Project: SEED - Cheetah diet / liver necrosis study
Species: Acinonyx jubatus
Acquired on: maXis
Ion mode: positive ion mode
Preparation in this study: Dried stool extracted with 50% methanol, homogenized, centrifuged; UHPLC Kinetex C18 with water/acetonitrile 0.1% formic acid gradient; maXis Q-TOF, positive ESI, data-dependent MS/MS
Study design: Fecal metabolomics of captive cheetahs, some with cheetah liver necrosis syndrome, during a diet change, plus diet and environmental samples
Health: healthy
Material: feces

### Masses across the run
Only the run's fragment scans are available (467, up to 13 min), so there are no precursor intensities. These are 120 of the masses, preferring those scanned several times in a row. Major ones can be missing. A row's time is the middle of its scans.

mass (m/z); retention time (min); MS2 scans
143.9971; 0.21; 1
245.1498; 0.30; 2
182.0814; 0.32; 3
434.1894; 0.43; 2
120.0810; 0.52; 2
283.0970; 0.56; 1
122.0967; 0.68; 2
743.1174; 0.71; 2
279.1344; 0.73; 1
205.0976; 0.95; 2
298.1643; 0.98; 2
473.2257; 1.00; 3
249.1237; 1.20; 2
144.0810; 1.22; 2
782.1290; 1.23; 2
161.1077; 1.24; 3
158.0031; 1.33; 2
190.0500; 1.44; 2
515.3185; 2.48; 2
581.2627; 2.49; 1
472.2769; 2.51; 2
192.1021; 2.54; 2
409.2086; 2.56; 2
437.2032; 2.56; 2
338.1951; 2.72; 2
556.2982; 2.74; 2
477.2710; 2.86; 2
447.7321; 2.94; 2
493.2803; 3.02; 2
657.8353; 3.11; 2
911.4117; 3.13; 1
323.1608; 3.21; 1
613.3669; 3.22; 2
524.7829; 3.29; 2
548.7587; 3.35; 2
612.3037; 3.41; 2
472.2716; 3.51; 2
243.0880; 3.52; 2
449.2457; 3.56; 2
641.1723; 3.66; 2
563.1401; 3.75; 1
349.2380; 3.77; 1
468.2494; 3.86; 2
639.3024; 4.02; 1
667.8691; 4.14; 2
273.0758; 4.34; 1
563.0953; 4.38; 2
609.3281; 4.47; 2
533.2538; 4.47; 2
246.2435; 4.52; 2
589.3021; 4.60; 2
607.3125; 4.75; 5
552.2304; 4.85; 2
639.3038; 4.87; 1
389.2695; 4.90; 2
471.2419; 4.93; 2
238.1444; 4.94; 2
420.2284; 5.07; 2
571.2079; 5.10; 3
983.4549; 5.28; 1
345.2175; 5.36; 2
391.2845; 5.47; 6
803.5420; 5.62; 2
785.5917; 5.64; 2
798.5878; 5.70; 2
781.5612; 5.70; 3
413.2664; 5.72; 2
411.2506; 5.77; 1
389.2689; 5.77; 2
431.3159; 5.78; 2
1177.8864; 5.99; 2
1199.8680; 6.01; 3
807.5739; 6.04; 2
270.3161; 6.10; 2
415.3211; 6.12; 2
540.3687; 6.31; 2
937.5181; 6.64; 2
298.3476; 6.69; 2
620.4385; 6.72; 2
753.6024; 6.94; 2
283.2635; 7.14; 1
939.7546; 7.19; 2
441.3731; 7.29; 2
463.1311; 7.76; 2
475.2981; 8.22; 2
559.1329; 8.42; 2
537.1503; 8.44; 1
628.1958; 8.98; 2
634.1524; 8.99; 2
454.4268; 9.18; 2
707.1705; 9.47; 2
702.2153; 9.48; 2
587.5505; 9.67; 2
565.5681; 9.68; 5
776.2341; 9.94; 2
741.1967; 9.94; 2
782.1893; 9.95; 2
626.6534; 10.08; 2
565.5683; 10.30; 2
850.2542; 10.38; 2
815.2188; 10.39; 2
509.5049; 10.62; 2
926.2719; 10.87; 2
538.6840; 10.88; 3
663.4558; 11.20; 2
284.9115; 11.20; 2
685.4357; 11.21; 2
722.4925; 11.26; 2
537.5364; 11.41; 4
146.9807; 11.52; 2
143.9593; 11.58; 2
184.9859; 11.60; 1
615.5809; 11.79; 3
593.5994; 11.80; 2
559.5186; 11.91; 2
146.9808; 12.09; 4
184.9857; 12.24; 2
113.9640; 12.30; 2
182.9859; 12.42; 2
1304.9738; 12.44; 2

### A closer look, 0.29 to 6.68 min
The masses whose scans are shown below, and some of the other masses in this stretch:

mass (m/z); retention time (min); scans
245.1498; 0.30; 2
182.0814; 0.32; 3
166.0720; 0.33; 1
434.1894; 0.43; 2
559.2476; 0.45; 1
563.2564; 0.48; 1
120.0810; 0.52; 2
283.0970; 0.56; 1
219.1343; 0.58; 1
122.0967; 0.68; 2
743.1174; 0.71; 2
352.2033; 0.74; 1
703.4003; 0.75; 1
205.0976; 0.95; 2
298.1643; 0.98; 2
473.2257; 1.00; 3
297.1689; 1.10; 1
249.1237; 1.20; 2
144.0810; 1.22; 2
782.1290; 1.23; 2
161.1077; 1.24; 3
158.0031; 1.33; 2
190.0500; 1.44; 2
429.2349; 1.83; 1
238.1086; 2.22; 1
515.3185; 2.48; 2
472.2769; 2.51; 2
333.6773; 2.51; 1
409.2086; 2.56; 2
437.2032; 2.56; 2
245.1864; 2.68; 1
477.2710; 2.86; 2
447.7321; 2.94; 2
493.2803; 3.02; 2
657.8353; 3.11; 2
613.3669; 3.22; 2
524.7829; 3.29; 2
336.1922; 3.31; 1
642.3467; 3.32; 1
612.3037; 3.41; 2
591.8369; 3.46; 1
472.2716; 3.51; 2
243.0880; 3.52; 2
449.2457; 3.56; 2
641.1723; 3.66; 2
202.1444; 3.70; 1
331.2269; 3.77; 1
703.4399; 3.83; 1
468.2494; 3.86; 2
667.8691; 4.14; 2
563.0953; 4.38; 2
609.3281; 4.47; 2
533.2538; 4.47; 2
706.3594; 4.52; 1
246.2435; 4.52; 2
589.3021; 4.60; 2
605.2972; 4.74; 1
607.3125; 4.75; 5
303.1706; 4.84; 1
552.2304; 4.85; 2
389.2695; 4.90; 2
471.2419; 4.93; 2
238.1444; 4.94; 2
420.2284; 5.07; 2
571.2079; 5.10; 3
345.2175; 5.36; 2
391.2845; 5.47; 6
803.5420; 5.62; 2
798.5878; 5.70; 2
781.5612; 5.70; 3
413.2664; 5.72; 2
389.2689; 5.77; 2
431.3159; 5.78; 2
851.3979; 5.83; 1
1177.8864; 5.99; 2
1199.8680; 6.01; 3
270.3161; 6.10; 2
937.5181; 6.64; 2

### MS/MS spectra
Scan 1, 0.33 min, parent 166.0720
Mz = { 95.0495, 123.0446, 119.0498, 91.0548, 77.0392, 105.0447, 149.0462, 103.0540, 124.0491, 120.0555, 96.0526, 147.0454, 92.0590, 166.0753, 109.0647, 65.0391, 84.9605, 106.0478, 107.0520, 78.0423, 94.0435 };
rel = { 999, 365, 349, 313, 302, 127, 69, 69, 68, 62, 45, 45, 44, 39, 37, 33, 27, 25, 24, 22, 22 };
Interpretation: C6H8N5O+; most likely C6H7N5O as [M+H]+. No structure assigned.

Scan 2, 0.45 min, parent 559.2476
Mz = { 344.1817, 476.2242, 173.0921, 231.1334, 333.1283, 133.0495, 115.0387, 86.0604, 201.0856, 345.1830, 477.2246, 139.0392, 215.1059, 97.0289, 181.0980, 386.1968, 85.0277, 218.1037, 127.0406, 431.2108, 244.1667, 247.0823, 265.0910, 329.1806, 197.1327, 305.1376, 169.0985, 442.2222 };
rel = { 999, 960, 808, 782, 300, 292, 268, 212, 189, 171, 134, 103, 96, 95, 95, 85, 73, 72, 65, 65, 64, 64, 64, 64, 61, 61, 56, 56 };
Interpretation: Low-mass fragments fit 173.0921 C7H13N2O3+, 139.0392 C7H7O3+, 115.0387 C5H7O3+, 97.0289 C5H5O2+, 86.0604 C4H8NO+. Formula: undetermined. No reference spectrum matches.

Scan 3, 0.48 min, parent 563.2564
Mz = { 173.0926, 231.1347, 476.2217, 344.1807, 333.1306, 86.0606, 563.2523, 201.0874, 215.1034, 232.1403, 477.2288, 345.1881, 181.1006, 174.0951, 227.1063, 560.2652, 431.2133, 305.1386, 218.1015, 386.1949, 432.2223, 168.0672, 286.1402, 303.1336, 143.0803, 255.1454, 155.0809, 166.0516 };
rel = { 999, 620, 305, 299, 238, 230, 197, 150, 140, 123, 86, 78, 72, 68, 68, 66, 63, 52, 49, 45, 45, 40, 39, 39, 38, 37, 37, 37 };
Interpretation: Tentative composition C23H39N4O12+. Confidence 0.62. Class: Carboxylic acids and derivatives.
Peak formulas, by exact mass: 86.0606 C4H8NO+ | 173.0926 C7H13N2O3+ | 181.1006 C14H13+ | 201.0874 C8H13N2O4+ | 215.1034 C9H15N2O4+ | 227.1063 C15H15O2+ | 231.1347 C10H19N2O4+ | 305.1386 C17H21O5+ | 333.1306 C13H21N2O8+ | 345.1881 C12H29N2O9+ | 563.2523 C23H39N4O12+ precursor

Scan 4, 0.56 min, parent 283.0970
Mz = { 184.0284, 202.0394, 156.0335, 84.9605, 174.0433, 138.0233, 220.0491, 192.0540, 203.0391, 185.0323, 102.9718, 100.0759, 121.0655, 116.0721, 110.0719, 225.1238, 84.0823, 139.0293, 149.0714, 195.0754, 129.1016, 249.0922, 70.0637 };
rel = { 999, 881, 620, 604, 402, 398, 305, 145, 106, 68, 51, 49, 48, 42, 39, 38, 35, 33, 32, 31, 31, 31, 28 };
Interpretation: Likely calcium adduct ion: CaC11H19N2O4+. Confidence 0.78.

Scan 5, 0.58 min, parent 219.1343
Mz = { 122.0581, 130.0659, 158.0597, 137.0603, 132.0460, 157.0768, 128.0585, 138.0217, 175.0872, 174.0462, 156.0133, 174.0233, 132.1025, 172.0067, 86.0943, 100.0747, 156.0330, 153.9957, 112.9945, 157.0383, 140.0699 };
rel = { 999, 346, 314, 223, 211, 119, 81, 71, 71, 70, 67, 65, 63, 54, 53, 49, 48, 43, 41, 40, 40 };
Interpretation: C9H19N2O4+; most likely C9H18N2O4 as [M+H]+. No structure assigned. Confidence 0.93. Class: Carboxylic acids and derivatives. This scan alone may not settle the call.
Peak formulas, by exact mass: 130.0659 C9H8N+ | 132.1025 C6H14NO2+ loss of C3H5NO2 | 137.0603 C8H9O2+

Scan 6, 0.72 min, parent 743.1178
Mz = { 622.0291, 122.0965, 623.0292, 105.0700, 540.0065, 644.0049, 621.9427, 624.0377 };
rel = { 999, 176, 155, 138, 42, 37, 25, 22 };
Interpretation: Low-mass fragments fit 122.0965 C8H12N+, 105.0700 C8H9+. Formula: undetermined. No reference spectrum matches.

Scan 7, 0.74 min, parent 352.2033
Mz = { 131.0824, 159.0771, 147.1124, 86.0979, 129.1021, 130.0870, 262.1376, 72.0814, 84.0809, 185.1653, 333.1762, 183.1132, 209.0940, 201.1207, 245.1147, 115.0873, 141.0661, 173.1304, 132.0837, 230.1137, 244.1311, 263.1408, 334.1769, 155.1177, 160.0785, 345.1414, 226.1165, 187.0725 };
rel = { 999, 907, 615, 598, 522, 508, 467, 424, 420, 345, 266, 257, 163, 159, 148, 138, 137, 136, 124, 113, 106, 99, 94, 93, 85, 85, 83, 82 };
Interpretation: Low-mass fragments fit 159.0771 C6H11N2O3+, 141.0661 C6H9N2O2+, 131.0824 C5H11N2O2+, 130.0870 C6H12NO2+, 115.0873 C5H11N2O+, 84.0809 C5H10N+, 72.0814 C4H10N+. Formula: undetermined. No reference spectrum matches.

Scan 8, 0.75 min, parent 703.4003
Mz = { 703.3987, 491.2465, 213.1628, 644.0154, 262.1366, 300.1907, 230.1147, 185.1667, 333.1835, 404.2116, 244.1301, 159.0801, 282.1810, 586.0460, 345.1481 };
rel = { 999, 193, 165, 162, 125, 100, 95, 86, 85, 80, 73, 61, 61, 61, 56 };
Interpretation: C30H55N8O11+; most likely C30H54N8O11 as [M+H]+. No structure assigned. Confidence 0.81. Class: Carboxylic acids and derivatives. This scan alone may not settle the call.
Candidates for C30H54N8O11 [M+H]+, with the chance of each: 6% CC(C)CC(NC(=O)C(N)C(C)C)C(=O)NC(CO)C(=O)NC(C)C(=O)NC(C)C(=O)NC(CC(=O)O)C(=O)NC(CCCCN)C(=O)O (in silico) | 5% CCC(C)C(NC(=O)C(N)C(C)C)C(=O)NC(CO)C(=O)NC(C)C(=O)NC(C)C(=O)NC(CC(=O)O)C(=O)NC(CCCCN)C(=O)O (in silico) | 89% none of these
Peak formulas, by exact mass: 159.0801 C11H11O+ | 262.1366 C19H18O+• | 282.1810 C14H24N3O3+ | 300.1907 C12H24N6O3+• | 404.2116 C11H30N7O9+ | 491.2465 C19H35N6O9+ | 703.3987 C30H55N8O11+ precursor

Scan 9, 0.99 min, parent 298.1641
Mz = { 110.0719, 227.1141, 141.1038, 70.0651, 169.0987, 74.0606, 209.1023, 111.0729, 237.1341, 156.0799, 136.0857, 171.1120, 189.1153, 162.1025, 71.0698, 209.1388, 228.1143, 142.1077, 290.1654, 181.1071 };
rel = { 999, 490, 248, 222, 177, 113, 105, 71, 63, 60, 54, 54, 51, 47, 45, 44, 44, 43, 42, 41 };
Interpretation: Low-mass fragments fit 110.0719 C5H8N3+, 74.0606 C3H8NO+, 70.0651 C4H8N+. Formula: undetermined. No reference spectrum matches.

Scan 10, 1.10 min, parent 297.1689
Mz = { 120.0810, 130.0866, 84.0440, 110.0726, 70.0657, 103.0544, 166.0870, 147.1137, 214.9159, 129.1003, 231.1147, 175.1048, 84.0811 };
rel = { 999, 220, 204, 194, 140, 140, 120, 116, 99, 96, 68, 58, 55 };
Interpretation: Low-mass fragments fit 147.1137 C6H15N2O2+, 130.0866 C6H12NO2+, 120.0810 C8H10N+, 103.0544 C8H7+, 84.0811 C5H10N+, 84.0440 C4H6NO+, 70.0657 C4H8N+. Formula: undetermined. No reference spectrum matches.

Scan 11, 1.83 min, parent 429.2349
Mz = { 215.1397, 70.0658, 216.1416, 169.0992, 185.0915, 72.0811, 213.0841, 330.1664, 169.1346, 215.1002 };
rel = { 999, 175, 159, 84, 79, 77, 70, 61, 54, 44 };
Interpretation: C19H33N4O7+; most likely C19H32N4O7 as [M+H]+. No structure assigned. Confidence 0.98. Class: Polypeptides.
Candidates for C19H32N4O7 [M+H]+, with the chance of each: 22% CC(C)C(N)C(=O)NC(CC(=O)O)C(=O)N1CCCC1C(=O)NC(C(=O)O)C(C)C (in silico) | 78% none of these
Peak formulas, by exact mass: 70.0658 C4H8N+ | 72.0811 C4H10N+ | 169.1346 C9H17N2O+ | 185.0915 C8H13N2O3+ | 213.0841 C4H13N4O6+ | 215.1397 C10H19N2O3+ | 330.1664 C14H24N3O6+ loss of C5H9NO

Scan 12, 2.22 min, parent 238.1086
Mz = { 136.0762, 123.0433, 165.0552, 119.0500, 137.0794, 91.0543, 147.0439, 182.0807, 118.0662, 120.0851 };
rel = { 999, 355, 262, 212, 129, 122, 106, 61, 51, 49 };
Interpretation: C12H15NO4, [M+H]+, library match (level 2). SMILES CCC(=O)NC(Cc1ccc(O)cc1)C(=O)O.
Peak formulas, by exact mass: 91.0543 C7H7+ benzyl/tropylium | 118.0662 C8H8N+ | 119.0500 C8H7O+ | 136.0762 C8H10NO+ tyrosine immonium | 147.0439 C9H7O2+ loss of C3H9NO2 | 165.0552 C9H9O3+ from *C(Cc1ccc(O)cc1)C(=O)O | 182.0807 C9H12NO3+ from *NC(Cc1ccc(O)cc1)C(=O)O

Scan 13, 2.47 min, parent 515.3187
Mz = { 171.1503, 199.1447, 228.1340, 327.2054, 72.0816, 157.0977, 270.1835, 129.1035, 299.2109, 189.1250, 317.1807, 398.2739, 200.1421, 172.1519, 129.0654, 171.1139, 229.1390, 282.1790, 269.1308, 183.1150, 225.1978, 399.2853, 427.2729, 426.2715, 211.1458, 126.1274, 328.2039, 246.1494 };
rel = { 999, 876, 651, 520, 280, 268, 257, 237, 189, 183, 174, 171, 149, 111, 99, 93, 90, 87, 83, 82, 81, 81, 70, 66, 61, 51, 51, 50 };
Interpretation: C23H43N6O7+; most likely C23H42N6O7 as [M+H]+. No structure assigned. Confidence 0.93.
Candidates for C23H42N6O7 [M+H]+, with the chance of each: 17% CC(NC(=O)C(NC(=O)CNC(=O)C(C)NC(=O)C(NC(=O)C(N)C(C)C)C(C)C)C(C)C)C(=O)O (in silico) | 83% none of these
Peak formulas, by exact mass: 72.0816 C4H10N+ | 126.1274 C8H16N+ | 129.0654 C5H9N2O2+ | 129.1035 C6H13N2O+ | 157.0977 C7H13N2O2+ | 171.1139 C8H15N2O2+ | 171.1503 C9H19N2O+ | 199.1447 C10H19N2O2+ | 228.1340 C10H18N3O3+ | 246.1494 C15H20NO2+ | 327.2054 C17H29NO5+• | 399.2853 C21H39N2O5+ | 426.2715 C20H36N5O5+ loss of C3H7NO2

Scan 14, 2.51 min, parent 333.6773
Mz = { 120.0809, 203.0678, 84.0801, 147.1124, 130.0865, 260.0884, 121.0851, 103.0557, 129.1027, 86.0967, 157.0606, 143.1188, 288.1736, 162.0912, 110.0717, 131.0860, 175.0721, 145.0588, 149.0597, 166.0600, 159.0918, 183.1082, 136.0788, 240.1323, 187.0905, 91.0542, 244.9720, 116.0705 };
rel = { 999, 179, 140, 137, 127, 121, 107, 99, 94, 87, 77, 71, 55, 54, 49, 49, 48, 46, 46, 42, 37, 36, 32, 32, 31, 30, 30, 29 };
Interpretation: Low-mass fragments fit 130.0865 C6H12NO2+, 129.1027 C6H13N2O+, 120.0809 C8H10N+, 86.0967 C5H12N+. Formula: undetermined. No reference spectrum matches.

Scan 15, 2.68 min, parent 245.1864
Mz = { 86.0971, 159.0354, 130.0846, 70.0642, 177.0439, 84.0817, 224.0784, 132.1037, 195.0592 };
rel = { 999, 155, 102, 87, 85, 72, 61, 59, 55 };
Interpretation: C12H25N2O3+; most likely C12H24N2O3 as [M+H]+. No structure assigned. Confidence 0.98. Class: Carboxylic acids and derivatives.
Candidates for C12H24N2O3 [M+H]+, with the chance of each: 30% Leucylleucine, CC(C)CC(N)C(=O)NC(CC(C)C)C(=O)O | 10% H-Leu-Ile-OH, CCC(C)C(NC(=O)C(N)CC(C)C)C(=O)O | 5% H-Ile-Leu-OH, CCC(C)C(N)C(=O)NC(CC(C)C)C(=O)O | 55% none of these
Peak formulas, by exact mass: 84.0817 C5H10N+ | 86.0971 C5H12N+

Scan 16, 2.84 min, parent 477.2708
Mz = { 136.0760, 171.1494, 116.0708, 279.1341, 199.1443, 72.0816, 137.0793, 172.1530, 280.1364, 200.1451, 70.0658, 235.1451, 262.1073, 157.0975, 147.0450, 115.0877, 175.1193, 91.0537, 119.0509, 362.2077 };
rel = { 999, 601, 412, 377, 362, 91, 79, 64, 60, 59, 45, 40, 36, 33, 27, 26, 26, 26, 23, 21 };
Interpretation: C24H37N4O6+; most likely C24H36N4O6 as [M+H]+. No structure assigned. Confidence 1.00.
Candidates for C24H36N4O6 [M+H]+, with the chance of each: 22% CC(C)C(N)C(=O)NC(C(=O)NC(Cc1ccc(O)cc1)C(=O)N1CCCC1C(=O)O)C(C)C (in silico) | 78% none of these
Peak formulas, by exact mass: 70.0658 C4H8N+ | 72.0816 C4H10N+ | 116.0708 C5H10NO2+ | 136.0760 C8H10NO+ | 171.1494 C9H19N2O+ | 199.1443 C10H19N2O2+ | 235.1451 C13H19N2O2+ | 279.1341 C14H19N2O4+

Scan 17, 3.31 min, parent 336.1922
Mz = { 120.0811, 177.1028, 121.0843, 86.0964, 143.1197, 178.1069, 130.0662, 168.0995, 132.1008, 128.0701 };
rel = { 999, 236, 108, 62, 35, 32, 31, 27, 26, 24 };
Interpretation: C17H26N3O4+; most likely C17H25N3O4 as [M+H]+. No structure assigned. Confidence 0.96.
Candidates for C17H25N3O4 [M+H]+, with the chance of each: 20% Gly-Phe-Leu, CC(C)CC(NC(=O)C(Cc1ccccc1)NC(=O)CN)C(=O)O | 6% Gly-Phe-Ile, CCC(C)C(NC(=O)C(Cc1ccccc1)NC(=O)CN)C(=O)O | 3% Phe-Gly-Leu, CC(C)CC(NC(=O)CNC(=O)C(N)Cc1ccccc1)C(=O)O | 71% none of these
Peak formulas, by exact mass: 86.0964 C5H12N+ | 120.0811 C8H10N+ | 177.1028 C10H13N2O+

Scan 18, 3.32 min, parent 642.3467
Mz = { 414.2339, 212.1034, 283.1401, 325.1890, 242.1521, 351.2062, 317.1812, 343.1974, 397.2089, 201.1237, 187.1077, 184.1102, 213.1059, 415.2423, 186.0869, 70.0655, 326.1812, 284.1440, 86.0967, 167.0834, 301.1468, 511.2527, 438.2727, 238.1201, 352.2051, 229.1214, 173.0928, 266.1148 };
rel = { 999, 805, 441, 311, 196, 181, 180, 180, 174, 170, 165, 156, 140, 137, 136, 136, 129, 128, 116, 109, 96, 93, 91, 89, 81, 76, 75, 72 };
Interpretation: C28H48N7O10+; most likely C28H47N7O10 as [M+H]+. No structure assigned. Confidence 0.96.
Peak formulas, by exact mass: 70.0655 C4H8N+ | 86.0967 C5H12N+ | 173.0928 C7H13N2O3+ | 186.0869 C7H12N3O3+ | 187.1077 C8H15N2O3+ | 201.1237 C9H17N2O3+ | 212.1034 C9H14N3O3+ | 301.1468 C7H21N6O7+ | 317.1812 C11H23N7O4+• | 326.1812 C13H28NO8+ | 414.2339 C17H36NO10+ | 438.2727 C21H36N5O5+ | 511.2527 C22H35N6O8+

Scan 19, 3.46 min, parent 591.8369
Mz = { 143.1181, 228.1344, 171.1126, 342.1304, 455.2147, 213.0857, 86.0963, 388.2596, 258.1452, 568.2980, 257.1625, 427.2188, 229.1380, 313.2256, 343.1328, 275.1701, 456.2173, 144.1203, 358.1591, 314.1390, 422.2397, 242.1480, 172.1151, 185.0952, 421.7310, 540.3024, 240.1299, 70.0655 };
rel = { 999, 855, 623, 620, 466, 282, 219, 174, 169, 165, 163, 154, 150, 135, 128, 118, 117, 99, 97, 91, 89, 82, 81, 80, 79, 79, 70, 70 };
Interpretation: Low-mass fragments fit 143.1181 C7H15N2O+, 86.0963 C5H12N+, 70.0655 C4H8N+. Formula: undetermined. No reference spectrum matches.

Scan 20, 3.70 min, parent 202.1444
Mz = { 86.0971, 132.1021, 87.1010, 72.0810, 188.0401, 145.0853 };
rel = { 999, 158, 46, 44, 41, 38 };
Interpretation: C10H20NO3+; most likely C10H19NO3 as [M+H]+. No structure assigned. Confidence 0.97. Class: Carboxylic acids and derivatives.
Peak formulas, by exact mass: 72.0810 C4H10N+ | 86.0971 C5H12N+ | 132.1021 C6H14NO2+ loss of C4H6O

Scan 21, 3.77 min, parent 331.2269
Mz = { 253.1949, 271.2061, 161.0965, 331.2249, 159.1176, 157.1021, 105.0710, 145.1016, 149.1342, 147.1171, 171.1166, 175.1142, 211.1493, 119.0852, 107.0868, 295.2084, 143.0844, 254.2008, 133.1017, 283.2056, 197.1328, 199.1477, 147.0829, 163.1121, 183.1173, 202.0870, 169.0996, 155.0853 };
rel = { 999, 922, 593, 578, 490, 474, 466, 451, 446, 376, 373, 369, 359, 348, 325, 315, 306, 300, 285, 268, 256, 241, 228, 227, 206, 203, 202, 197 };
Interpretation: Level 3: related to the [M+H-H2O]+ ion of 7-hydroxy-1,4a-dimethyl-9-oxo-7-propan-2-yl-2,3,4,4b,5,6,10,10a-octahydrophenanthrene-1-carboxylic acid, CC(C)C1(O)C=C2C(=O)CC3C(C)(C(=O)O)CCCC3(C)C2CC1, with +CH2 (+14.0157 Da). 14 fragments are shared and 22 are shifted. Ion formula C21H31O3+. The formula is firmer than the structure.
Peak formulas, by exact mass: 105.0710 C8H9+ | 119.0852 C9H11+ | 133.1017 C10H13+ | 145.1016 C11H13+ | 147.1171 C11H15+ | 155.0853 C12H11+ | 157.1021 C12H13+ | 159.1176 C12H15+ | 161.0965 C11H13O+ | 163.1121 C11H15O+ | 171.1166 C13H15+ | 183.1173 C14H15+ | 197.1328 C15H17+ | 199.1477 C15H19+ | 211.1493 C16H19+ | 253.1949 C19H25+ loss of C2H6O3 | 271.2061 C19H27O+ loss of C2H4O2 | 331.2249 C21H31O3+ precursor

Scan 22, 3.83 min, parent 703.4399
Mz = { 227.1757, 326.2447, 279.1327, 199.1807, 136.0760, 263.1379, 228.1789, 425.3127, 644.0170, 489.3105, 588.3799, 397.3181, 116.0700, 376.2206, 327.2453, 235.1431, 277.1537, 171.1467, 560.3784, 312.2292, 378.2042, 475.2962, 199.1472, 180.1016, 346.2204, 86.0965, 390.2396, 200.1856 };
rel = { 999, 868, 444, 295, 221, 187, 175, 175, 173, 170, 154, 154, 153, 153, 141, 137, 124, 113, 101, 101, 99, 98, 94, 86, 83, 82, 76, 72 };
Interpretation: C36H59N6O8+; most likely C36H58N6O8 as [M+H]+. No structure assigned. Confidence 0.98.
Candidates for C36H58N6O8 [M+H]+, with the chance of each: 11% CC(C)CC(N)C(=O)NC(CC(C)C)C(=O)NC(C(=O)NC(C(=O)NC(Cc1ccc(O)cc1)C(=O)N1CCCC1C(=O)O)C(C)C)C(C)C (in silico) | 89% none of these
Peak formulas, by exact mass: 86.0965 C5H12N+ | 116.0700 C5H10NO2+ | 136.0760 C8H10NO+ | 180.1016 C10H14NO2+ | 199.1807 C11H23N2O+ | 227.1757 C12H23N2O2+ | 235.1431 C11H17N5O+• | 312.2292 C16H30N3O3+ | 326.2447 C17H32N3O3+ | 376.2206 C15H30N5O6+ | 378.2042 C19H28N3O5+ | 390.2396 C21H32N3O4+ | 397.3181 C21H41N4O3+ | 489.3105 C28H43NO6+• | 560.3784 C27H52N4O8+•

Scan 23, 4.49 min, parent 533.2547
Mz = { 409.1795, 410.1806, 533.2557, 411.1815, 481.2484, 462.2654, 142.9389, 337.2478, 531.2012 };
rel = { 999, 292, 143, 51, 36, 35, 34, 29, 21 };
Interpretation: Formula: undetermined. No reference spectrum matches.

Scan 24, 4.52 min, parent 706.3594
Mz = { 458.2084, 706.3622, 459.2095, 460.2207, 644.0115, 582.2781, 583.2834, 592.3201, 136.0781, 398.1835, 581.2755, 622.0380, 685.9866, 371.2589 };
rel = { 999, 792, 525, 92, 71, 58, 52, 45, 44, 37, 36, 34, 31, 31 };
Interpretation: Level 4: C42H48FN5O2S | [M+H]+.

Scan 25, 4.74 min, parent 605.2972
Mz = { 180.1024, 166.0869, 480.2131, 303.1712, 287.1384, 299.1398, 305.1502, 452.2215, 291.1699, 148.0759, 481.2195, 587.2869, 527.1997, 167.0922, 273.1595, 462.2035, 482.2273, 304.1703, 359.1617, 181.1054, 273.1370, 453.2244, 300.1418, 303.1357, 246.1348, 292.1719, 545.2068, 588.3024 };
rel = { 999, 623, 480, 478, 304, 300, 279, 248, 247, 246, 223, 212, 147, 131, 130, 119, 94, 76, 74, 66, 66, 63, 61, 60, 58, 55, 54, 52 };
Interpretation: C33H41N4O7+; most likely C33H40N4O7 as [M+H]+. No structure assigned. Confidence 0.95. Class: Tetrapyrroles and derivatives.
Peak formulas, by exact mass: 148.0759 C9H10NO+ | 166.0869 C9H12NO2+ | 180.1024 C10H14NO2+ | 246.1348 C11H20NO5+ | 273.1595 C16H21N2O2+ | 291.1699 C16H23N2O3+ | 299.1398 C17H19N2O3+ | 303.1357 C16H19N2O4+ | 303.1712 C17H23N2O3+ | 304.1703 C21H22NO+ | 305.1502 C16H21N2O4+ | 359.1617 C19H23N2O5+ | 462.2035 C26H28N3O5+ | 480.2131 C26H30N3O6+ | 587.2869 C33H39N4O6+ loss of H2O

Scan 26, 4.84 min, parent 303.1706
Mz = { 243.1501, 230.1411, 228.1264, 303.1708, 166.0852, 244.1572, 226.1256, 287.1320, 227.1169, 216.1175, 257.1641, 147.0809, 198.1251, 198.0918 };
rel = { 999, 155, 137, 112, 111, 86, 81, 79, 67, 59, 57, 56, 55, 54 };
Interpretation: Ion formula C17H23N2O3+; adduct and structure open. Confidence 0.94.
Peak formulas, by exact mass: 147.0809 C10H11O+ | 198.0918 C13H12NO+ | 228.1264 C14H16N2O+• | 230.1411 C14H18N2O+• | 243.1501 C15H19N2O+ loss of C2H4O2 | 303.1708 C17H23N2O3+ precursor

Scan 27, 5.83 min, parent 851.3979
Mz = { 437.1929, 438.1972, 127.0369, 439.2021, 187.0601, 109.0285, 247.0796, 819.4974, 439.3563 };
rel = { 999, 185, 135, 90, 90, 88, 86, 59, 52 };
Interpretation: Tentative composition C48H60NaO12+. Confidence 0.79.
Peak formulas, by exact mass: 109.0285 C6H5O2+ | 127.0369 C4H8NaO3+ | 187.0601 C8H11O5+ | 247.0796 C8H16NaO7+ | 437.1929 C24H30NaO6+

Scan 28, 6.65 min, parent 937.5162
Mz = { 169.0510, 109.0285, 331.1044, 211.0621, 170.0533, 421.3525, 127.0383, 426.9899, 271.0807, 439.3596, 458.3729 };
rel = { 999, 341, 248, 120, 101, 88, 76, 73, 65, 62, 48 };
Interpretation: Ion formula C49H77O17+; adduct and structure open. This scan alone may not settle the call.

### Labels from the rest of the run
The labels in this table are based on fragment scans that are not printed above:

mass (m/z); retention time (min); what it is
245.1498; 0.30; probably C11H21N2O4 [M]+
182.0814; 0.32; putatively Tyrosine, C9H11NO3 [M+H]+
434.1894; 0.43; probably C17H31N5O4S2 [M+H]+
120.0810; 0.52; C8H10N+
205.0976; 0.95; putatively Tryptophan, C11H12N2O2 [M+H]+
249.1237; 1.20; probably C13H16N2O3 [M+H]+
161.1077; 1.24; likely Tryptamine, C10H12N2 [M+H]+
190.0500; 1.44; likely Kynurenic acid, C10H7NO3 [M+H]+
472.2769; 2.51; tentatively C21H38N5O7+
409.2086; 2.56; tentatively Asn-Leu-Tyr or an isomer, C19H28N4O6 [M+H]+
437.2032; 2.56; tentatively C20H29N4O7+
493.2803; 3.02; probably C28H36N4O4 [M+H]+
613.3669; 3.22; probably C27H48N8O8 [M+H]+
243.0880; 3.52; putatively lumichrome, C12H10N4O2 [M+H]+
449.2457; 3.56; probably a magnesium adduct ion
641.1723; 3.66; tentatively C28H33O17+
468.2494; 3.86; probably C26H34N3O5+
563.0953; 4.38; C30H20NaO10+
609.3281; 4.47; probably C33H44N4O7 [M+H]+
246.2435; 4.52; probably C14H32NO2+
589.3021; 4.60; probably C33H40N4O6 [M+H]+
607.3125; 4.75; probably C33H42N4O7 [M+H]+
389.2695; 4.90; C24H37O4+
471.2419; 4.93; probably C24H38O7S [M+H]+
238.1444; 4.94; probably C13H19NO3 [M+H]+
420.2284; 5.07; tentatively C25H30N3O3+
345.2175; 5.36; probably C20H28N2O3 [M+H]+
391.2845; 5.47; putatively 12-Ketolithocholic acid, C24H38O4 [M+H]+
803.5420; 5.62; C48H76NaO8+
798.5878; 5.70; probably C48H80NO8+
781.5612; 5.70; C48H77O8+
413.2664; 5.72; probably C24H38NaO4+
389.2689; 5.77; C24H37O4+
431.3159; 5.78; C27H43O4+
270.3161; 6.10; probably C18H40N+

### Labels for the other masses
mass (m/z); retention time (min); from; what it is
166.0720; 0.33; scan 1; probably C6H7N5O [M+H]+
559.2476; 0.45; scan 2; unknown
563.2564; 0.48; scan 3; tentatively C23H39N4O12+
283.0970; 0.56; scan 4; probably a calcium adduct ion
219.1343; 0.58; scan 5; probably C9H18N2O4 [M+H]+
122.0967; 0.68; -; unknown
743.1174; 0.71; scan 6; unknown
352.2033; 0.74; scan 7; unknown
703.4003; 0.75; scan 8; probably C30H54N8O11 [M+H]+
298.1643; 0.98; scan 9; unknown
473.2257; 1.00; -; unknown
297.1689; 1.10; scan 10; unknown
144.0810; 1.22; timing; probably [M+H-NH3]+ of the molecule that gives 161.1077 (likely Tryptamine)
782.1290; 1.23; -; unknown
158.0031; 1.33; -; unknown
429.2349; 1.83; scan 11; probably C19H32N4O7 [M+H]+
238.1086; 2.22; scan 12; putatively CCC(=O)NC(Cc1ccc(O)cc1)C(=O)O, C12H15NO4 [M+H]+
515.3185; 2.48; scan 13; probably C23H42N6O7 [M+H]+
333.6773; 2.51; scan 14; unknown
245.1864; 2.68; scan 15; probably C12H24N2O3 [M+H]+
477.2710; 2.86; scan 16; probably C24H36N4O6 [M+H]+
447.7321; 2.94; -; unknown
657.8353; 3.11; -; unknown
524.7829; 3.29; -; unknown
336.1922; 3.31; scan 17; probably C17H25N3O4 [M+H]+
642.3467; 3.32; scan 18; probably C28H47N7O10 [M+H]+
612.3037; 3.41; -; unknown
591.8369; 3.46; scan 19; unknown
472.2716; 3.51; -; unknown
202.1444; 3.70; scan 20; probably C10H19NO3 [M+H]+
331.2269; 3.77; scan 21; C21H31O3+
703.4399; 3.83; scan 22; probably C36H58N6O8 [M+H]+
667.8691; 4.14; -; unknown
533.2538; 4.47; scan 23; unknown
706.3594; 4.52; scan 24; probably C42H48FN5O2S [M+H]+
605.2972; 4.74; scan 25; probably C33H40N4O7 [M+H]+
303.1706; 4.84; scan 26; C17H23N2O3+
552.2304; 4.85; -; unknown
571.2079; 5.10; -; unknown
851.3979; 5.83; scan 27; tentatively C48H60NaO12+
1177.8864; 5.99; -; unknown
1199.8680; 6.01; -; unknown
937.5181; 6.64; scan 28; probably C49H77O17+

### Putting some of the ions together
- At 1.24 min, 2 masses probably come from one molecule, likely Tryptamine (C10H12N2): 161.1077 [M+H]+ and 144.0810 [M+H-NH3]+.